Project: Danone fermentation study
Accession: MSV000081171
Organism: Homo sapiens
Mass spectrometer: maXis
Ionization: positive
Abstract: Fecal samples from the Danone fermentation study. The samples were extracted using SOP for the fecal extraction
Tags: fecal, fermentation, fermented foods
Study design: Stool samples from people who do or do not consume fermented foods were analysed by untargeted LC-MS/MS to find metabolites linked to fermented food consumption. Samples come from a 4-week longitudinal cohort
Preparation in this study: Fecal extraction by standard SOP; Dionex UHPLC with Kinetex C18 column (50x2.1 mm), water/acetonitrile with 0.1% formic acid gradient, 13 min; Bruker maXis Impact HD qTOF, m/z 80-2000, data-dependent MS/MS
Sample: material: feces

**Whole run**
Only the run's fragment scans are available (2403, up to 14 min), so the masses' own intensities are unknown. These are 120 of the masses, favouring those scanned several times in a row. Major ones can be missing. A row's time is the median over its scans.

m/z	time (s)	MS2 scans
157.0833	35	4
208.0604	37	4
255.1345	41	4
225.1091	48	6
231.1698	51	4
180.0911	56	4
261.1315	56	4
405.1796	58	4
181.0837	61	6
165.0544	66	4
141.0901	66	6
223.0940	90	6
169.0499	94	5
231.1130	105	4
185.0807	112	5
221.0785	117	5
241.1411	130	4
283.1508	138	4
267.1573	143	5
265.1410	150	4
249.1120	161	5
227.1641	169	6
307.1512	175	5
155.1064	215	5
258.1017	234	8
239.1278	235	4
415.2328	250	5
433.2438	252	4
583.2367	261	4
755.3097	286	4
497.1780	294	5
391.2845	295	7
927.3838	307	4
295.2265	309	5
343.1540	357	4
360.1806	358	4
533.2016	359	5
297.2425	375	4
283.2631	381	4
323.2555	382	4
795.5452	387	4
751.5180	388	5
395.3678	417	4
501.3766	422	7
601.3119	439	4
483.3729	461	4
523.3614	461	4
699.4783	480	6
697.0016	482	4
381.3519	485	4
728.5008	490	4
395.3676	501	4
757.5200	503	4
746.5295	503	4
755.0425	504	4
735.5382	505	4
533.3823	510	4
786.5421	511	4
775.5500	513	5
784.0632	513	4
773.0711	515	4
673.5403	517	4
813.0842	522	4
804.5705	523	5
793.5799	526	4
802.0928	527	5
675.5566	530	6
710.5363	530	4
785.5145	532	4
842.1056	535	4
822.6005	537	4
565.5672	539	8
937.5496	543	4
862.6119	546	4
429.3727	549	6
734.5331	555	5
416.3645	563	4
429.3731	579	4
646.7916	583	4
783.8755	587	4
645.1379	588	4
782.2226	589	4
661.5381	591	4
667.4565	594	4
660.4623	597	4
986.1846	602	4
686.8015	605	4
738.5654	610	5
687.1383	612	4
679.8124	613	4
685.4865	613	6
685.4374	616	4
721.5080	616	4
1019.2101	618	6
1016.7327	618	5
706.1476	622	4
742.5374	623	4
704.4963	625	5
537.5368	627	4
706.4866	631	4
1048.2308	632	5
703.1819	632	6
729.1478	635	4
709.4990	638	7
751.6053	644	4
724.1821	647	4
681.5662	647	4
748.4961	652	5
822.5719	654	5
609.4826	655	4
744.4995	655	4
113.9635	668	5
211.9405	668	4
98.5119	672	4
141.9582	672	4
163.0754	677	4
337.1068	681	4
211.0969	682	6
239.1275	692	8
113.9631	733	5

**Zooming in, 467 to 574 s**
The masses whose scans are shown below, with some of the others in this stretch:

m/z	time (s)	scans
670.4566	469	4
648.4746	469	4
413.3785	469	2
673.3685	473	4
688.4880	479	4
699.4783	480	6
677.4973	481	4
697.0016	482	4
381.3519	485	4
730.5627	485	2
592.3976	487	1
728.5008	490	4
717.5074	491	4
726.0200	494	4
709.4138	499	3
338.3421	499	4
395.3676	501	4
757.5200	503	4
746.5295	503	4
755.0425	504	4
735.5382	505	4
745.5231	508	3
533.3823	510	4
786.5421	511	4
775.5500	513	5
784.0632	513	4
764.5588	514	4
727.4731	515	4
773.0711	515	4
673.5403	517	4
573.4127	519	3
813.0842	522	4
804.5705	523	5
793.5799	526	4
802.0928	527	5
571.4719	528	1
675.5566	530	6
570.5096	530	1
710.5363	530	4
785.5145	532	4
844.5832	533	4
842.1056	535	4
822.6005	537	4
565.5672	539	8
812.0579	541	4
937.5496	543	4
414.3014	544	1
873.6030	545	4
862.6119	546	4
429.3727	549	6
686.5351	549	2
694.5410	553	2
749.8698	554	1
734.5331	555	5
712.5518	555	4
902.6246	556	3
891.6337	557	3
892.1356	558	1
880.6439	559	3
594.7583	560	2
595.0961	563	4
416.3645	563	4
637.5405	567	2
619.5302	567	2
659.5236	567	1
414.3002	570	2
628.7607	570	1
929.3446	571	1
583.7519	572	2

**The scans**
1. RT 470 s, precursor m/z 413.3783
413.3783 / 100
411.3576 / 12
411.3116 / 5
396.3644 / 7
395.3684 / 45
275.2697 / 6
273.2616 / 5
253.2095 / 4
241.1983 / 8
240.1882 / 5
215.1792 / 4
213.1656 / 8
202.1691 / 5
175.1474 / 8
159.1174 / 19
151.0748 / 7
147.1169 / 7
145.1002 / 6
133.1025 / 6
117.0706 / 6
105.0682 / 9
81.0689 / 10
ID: The ion is C29H49O+. Confidence 0.98. Likely class: Steroids and steroid derivatives.
Peaks:
- 413.3783 C29H49O+ precursor
- 395.3684 C29H47+ loss of H2O
- 215.1792 C16H23+
- 175.1474 C13H19+
- 159.1174 C12H15+
- 147.1169 C11H15+
- 145.1002 C11H13+
- 117.0706 C9H9+
- 81.0689 C6H9+

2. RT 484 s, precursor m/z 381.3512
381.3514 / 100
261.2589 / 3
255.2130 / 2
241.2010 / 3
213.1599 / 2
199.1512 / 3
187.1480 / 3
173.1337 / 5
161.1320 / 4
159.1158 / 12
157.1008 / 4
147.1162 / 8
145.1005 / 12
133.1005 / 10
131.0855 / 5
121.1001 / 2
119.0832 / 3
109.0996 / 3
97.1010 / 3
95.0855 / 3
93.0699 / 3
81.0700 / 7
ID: The ion is C28H45+. Confidence 0.97. Likely class: Steroids and steroid derivatives.
Peaks:
- 381.3514 C28H45+ precursor
- 187.1480 C14H19+
- 161.1320 C12H17+
- 159.1158 C12H15+
- 157.1008 C12H13+
- 147.1162 C11H15+
- 145.1005 C11H13+
- 133.1005 C10H13+
- 131.0855 C10H11+
- 97.1010 C7H13+
- 95.0855 C7H11+
- 93.0699 C7H9+
- 81.0700 C6H9+

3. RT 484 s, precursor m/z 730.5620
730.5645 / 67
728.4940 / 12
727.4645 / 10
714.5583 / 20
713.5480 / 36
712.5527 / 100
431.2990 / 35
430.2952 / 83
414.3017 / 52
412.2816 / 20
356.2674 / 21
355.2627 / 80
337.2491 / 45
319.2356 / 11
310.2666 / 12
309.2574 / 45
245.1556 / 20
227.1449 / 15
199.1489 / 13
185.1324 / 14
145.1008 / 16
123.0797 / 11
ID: Likely formula C44H75NO7 ([M+H]+, ion C44H76NO7+). Confidence 0.92. Likely class: Steroids and steroid derivatives.
Peaks:
- 730.5645 C44H76NO7+ precursor
- 712.5527 C44H74NO6+ loss of H2O
- 430.2952 C26H40NO4+
- 414.3017 C26H40NO3+
- 412.2816 C23H40O6+•
- 355.2627 C24H35O2+
- 310.2666 C23H34+•
- 309.2574 C23H33+
- 199.1489 C15H19+
- 185.1324 C14H17+
- 145.1008 C11H13+
- 123.0797 C8H11O+
Candidates for C44H75NO7 [M+H]+, with the chance of each:
- CCCCCCC(O)CCCCCCCCCCC(=O)OC1CCC2(C)C(CCC3C2CC(=O)C2(C)C(C(C)CCC(=O)NCC(=O)O)CCC32)C1 (in silico): 0.22
- something else: 0.78

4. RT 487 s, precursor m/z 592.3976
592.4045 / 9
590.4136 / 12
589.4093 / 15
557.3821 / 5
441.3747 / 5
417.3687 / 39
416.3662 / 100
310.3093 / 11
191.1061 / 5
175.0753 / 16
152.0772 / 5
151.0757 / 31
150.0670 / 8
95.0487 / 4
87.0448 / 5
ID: Precursor loses C6H8O6 to 416.3662. Low-mass fragments fit 151.0757 C9H11O2+.

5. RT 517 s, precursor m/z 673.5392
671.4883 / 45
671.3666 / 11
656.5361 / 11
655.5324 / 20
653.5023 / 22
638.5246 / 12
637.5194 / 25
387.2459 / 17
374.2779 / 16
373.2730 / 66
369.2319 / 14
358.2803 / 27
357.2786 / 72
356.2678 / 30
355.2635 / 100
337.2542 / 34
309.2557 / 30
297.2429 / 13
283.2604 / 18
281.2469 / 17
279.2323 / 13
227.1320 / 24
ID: Likely formula C42H72O6 ([M+H]+, ion C42H73O6+). Confidence 0.94. Likely class: Steroids and steroid derivatives.
Peaks:
- 656.5361 C42H72O5+•
- 637.5194 C42H69O4+ loss of 2 H2O
- 373.2730 C24H37O3+
- 357.2786 C24H37O2+
- 355.2635 C24H35O2+
- 297.2429 C18H33O3+
- 281.2469 C18H33O2+
- 279.2323 C18H31O2+

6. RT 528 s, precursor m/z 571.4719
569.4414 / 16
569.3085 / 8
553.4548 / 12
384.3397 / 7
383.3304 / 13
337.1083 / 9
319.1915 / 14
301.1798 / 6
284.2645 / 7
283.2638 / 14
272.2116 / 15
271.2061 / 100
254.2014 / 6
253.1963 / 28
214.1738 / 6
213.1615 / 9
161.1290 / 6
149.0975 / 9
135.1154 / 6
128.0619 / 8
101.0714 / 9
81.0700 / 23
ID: The ion is C37H63O4+. Confidence 0.91.
Peaks:
- 383.3304 C27H43O+
- 319.1915 C19H27O4+
- 301.1798 C19H25O3+
- 283.2638 C18H35O2+
- 271.2061 C19H27O+
- 81.0700 C6H9+

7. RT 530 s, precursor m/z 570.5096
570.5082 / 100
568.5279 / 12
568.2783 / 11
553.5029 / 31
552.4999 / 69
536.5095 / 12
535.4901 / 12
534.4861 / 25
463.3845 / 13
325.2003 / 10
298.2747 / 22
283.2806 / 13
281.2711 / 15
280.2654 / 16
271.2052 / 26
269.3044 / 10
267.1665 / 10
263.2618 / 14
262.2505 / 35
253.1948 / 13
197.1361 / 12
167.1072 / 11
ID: Probably Cer 34:1;O4, C34H67NO5, as [M+H]+.

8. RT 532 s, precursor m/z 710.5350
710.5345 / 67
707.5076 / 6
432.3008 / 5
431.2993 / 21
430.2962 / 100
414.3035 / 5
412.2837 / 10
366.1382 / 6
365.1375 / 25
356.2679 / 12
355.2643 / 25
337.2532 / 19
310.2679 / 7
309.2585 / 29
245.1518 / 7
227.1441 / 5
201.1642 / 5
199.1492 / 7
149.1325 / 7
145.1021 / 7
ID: Likely formula C44H71NO6 ([M+H]+, ion C44H72NO6+). Confidence 0.96. Likely class: Steroids and steroid derivatives.
Peaks:
- 710.5345 C44H72NO6+ precursor
- 430.2962 C26H40NO4+
- 412.2837 C26H38NO3+
- 365.1375 C22H21O5+
- 355.2643 C24H35O2+
- 337.2532 C24H33O+
- 309.2585 C23H33+
- 201.1642 C15H21+
- 149.1325 C11H17+
- 145.1021 C11H13+
Candidates for C44H71NO6 [M+H]+, with the chance of each:
- CCCCCC=CCC=CCCCCCCCC(=O)OC1CCC2(C)C(CCC3C2CC(=O)C2(C)C(C(C)CCC(=O)NCC(=O)O)CCC32)C1 (in silico): 0.17
- something else: 0.83

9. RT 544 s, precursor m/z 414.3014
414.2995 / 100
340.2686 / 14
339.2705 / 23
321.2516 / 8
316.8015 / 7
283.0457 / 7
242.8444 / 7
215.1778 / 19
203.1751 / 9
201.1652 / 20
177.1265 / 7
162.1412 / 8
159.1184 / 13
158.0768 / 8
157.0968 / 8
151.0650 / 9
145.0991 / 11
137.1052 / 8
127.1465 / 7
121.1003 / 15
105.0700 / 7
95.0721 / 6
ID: Tentative composition C26H40NO3+. Possibly formed in the source.

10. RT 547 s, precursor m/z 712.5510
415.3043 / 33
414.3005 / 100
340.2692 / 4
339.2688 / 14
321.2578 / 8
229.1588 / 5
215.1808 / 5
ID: Likely formula C44H73NO6 ([M+H]+, ion C44H74NO6+). Confidence 0.93. Likely class: Steroids and steroid derivatives.
Peaks:
- 414.3005 C26H40NO3+
- 339.2688 C24H35O+
- 321.2578 C24H33+
- 229.1588 C16H21O+
Candidates for C44H73NO6 [M+H]+, with the chance of each:
- CCCCCC=CCC=CCCCCCCCC(=O)OC1CCC2(C)C(CCC3C2CC(O)C2(C)C(C(C)CCC(=O)NCC(=O)O)CCC32)C1: 0.58
- something else: 0.42

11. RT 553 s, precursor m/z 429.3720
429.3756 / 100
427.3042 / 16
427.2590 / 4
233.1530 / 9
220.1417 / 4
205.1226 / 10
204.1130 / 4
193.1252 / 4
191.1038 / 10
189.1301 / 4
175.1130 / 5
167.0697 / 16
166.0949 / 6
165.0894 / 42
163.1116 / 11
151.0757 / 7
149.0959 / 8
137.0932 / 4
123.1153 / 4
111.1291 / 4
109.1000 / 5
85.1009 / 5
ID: Low-mass fragments fit 163.1116 C11H15O+, 151.0757 C9H11O2+, 149.0959 C10H13O+, 85.1009 C6H13+.

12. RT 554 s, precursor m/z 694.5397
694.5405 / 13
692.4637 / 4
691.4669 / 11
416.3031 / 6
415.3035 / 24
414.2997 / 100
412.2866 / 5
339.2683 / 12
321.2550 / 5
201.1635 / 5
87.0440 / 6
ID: Comes out with scan 10, and together they fit one molecule, C44H73NO6, as [M+H]+ there and [M+H-H2O]+ here. The ion is then C44H72NO5+.
Peaks:
- 694.5405 C44H72NO5+ precursor
- 414.2997 C26H40NO3+
- 339.2683 C24H35O+
- 201.1635 C15H21+
- 87.0440 C4H7O2+

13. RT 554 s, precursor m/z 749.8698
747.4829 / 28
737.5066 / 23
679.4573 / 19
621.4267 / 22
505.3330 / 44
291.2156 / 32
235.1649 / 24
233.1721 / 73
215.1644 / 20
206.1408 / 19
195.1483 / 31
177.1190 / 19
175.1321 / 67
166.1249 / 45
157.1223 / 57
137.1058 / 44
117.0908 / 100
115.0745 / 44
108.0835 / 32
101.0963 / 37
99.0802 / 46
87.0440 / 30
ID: Low-mass fragments fit 157.1223 C9H17O2+, 117.0908 C6H13O2+, 101.0963 C6H13O+, 99.0802 C6H11O+, 87.0440 C4H7O2+.

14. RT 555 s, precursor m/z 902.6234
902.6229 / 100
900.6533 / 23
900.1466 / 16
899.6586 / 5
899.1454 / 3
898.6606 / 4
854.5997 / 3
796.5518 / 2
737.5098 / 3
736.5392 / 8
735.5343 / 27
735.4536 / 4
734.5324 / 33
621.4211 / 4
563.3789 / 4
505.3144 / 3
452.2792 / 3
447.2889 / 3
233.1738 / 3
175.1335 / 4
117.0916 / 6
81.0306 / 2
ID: Low-mass fragments fit 117.0916 C6H13O2+.

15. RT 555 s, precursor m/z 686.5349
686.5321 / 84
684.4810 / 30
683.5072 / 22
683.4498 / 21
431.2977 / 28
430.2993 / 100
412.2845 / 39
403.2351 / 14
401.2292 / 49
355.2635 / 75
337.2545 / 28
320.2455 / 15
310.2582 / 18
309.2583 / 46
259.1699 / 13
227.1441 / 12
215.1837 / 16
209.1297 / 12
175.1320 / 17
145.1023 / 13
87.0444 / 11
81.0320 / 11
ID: Tentative composition C42H72NO6+.

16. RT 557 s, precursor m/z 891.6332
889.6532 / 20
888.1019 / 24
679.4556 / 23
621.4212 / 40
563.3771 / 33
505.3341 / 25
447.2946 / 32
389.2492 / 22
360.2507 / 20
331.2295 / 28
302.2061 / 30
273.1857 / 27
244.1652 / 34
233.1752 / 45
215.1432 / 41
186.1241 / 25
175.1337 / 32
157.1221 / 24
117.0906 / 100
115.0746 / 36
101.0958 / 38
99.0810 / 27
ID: Low-mass fragments fit 157.1221 C9H17O2+, 101.0958 C6H13O+, 99.0810 C6H11O+.

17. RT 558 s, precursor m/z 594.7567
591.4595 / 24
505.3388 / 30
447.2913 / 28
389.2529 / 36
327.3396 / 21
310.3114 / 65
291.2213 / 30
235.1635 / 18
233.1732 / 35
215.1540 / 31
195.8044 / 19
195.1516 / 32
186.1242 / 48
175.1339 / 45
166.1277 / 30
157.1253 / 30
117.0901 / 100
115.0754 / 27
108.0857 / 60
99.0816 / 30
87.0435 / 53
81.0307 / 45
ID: Low-mass fragments fit 115.0754 C6H11O2+, 87.0435 C4H7O2+.

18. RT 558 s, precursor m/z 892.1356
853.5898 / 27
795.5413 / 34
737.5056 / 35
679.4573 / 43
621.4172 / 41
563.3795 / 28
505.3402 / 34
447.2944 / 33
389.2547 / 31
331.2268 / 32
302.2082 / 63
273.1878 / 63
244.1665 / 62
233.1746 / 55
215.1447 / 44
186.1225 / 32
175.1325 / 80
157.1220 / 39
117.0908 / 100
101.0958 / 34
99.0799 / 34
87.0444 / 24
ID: Low-mass fragments fit 157.1220 C9H17O2+, 117.0908 C6H13O2+, 101.0958 C6H13O+, 87.0444 C4H7O2+.

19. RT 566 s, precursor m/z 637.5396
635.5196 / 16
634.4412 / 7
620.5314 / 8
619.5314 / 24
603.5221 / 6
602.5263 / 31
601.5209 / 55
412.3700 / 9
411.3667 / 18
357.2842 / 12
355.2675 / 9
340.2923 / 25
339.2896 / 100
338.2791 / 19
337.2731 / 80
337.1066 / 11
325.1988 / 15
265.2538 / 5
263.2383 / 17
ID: Tentative composition C39H73O6+. Another ion of the same compound would help confirm this. Confidence 0.62.
Peaks:
- 619.5314 C39H71O5+ loss of H2O
- 602.5263 C39H70O4+•
- 601.5209 C39H69O4+ loss of 2 H2O
- 339.2896 C21H39O3+
- 337.2731 C21H37O3+

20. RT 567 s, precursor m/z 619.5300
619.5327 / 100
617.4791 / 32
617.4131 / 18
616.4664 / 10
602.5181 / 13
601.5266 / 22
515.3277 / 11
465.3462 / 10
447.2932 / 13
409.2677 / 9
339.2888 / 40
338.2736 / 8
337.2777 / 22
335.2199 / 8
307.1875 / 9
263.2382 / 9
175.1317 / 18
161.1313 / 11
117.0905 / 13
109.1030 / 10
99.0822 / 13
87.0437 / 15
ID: Likely formula C39H70O5 ([M+H]+, ion C39H71O5+).

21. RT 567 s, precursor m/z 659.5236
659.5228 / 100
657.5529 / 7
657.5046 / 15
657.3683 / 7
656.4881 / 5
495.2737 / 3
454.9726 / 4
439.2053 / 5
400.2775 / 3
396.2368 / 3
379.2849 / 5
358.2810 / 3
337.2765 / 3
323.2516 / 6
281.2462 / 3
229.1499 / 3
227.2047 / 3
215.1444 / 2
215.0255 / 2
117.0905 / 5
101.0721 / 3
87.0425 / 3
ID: Tentative composition C39H72NaO6+. Another ion of the same compound would help confirm this.

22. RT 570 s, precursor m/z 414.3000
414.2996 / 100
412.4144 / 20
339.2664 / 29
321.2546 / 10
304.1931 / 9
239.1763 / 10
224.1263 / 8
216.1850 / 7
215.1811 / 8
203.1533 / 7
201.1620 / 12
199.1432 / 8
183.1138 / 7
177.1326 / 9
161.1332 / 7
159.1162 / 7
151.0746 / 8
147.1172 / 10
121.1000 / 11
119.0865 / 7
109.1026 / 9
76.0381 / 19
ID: The ion is C26H40NO3+.

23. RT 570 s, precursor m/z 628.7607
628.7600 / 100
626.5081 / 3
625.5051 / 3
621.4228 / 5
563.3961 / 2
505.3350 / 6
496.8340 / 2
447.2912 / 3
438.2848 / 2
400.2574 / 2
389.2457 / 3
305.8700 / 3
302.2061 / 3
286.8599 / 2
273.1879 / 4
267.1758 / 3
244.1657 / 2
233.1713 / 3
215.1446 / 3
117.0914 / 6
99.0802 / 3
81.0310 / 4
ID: Reads as inorganic or metal-containing ion. A better scan would help confirm this. Confidence 0.78.

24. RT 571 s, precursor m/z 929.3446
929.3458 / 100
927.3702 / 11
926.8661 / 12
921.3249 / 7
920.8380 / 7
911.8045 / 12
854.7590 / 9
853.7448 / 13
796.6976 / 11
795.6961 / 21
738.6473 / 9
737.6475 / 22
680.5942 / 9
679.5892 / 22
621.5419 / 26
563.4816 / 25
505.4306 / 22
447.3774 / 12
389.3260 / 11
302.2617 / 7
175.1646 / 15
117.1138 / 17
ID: Low-mass fragments fit 117.1138 C4H13N4+.

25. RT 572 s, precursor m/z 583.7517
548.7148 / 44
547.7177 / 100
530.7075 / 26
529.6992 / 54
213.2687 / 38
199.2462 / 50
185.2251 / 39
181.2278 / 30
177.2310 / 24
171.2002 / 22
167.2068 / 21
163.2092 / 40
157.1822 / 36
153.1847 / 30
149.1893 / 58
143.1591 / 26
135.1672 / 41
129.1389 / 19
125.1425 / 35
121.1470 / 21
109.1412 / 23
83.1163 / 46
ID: Precursor loses H2O + NH3 to 548.7148. Low-mass fragments fit 129.1389 C7H17N2+.

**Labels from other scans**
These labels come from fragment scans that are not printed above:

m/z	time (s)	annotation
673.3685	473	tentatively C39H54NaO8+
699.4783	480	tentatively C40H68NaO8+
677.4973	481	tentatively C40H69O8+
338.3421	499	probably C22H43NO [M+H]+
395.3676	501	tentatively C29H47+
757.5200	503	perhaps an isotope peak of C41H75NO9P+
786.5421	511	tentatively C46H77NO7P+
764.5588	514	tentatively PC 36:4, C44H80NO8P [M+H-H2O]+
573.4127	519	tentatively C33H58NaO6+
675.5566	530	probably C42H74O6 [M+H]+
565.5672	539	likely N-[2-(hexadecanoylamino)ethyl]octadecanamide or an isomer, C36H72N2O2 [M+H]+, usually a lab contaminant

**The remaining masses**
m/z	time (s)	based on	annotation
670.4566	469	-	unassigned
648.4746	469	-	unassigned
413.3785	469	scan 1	C29H49O+
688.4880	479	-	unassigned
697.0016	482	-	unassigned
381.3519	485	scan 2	C28H45+
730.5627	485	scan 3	probably C44H75NO7 [M+H]+
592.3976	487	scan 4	unassigned
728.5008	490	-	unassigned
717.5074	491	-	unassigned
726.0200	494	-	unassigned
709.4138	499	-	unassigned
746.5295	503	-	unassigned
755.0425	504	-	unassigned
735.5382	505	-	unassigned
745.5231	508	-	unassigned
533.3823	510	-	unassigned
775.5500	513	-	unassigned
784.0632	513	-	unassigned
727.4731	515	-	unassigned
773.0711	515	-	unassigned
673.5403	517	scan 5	probably C42H72O6 [M+H]+
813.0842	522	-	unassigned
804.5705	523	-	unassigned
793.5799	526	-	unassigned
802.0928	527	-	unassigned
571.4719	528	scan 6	C37H63O4+
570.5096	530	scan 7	likely Cer 34:1;O4, C34H67NO5 [M+H]+
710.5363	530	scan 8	probably C44H71NO6 [M+H]+
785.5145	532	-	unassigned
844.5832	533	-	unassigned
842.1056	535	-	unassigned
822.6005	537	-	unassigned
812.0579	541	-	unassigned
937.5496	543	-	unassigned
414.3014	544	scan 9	tentatively C26H40NO3+
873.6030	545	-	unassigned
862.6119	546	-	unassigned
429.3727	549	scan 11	unassigned
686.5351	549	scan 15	tentatively C42H72NO6+
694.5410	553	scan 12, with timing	probably [M+H-H2O]+ of the molecule that gives 712.5518 (C44H73NO6)
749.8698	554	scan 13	unassigned
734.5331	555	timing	probably [M+Na]+ of the molecule that gives 712.5518 (C44H73NO6)
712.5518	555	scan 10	probably C44H73NO6 [M+H]+
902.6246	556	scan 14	unassigned
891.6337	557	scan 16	unassigned
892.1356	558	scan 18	unassigned
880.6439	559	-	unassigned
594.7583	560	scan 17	unassigned
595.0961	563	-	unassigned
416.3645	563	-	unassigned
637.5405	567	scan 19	tentatively C39H73O6+
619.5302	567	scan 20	probably C39H70O5 [M+H]+
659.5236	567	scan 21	tentatively C39H72NaO6+
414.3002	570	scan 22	probably C26H40NO3+
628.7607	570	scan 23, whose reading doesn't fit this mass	unassigned
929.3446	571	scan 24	unassigned
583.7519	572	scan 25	unassigned

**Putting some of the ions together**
- At 555 s, 3 masses probably come from one molecule, C44H73NO6: 712.5518 [M+H]+, 734.5331 [M+Na]+ and 694.5410 [M+H-H2O]+.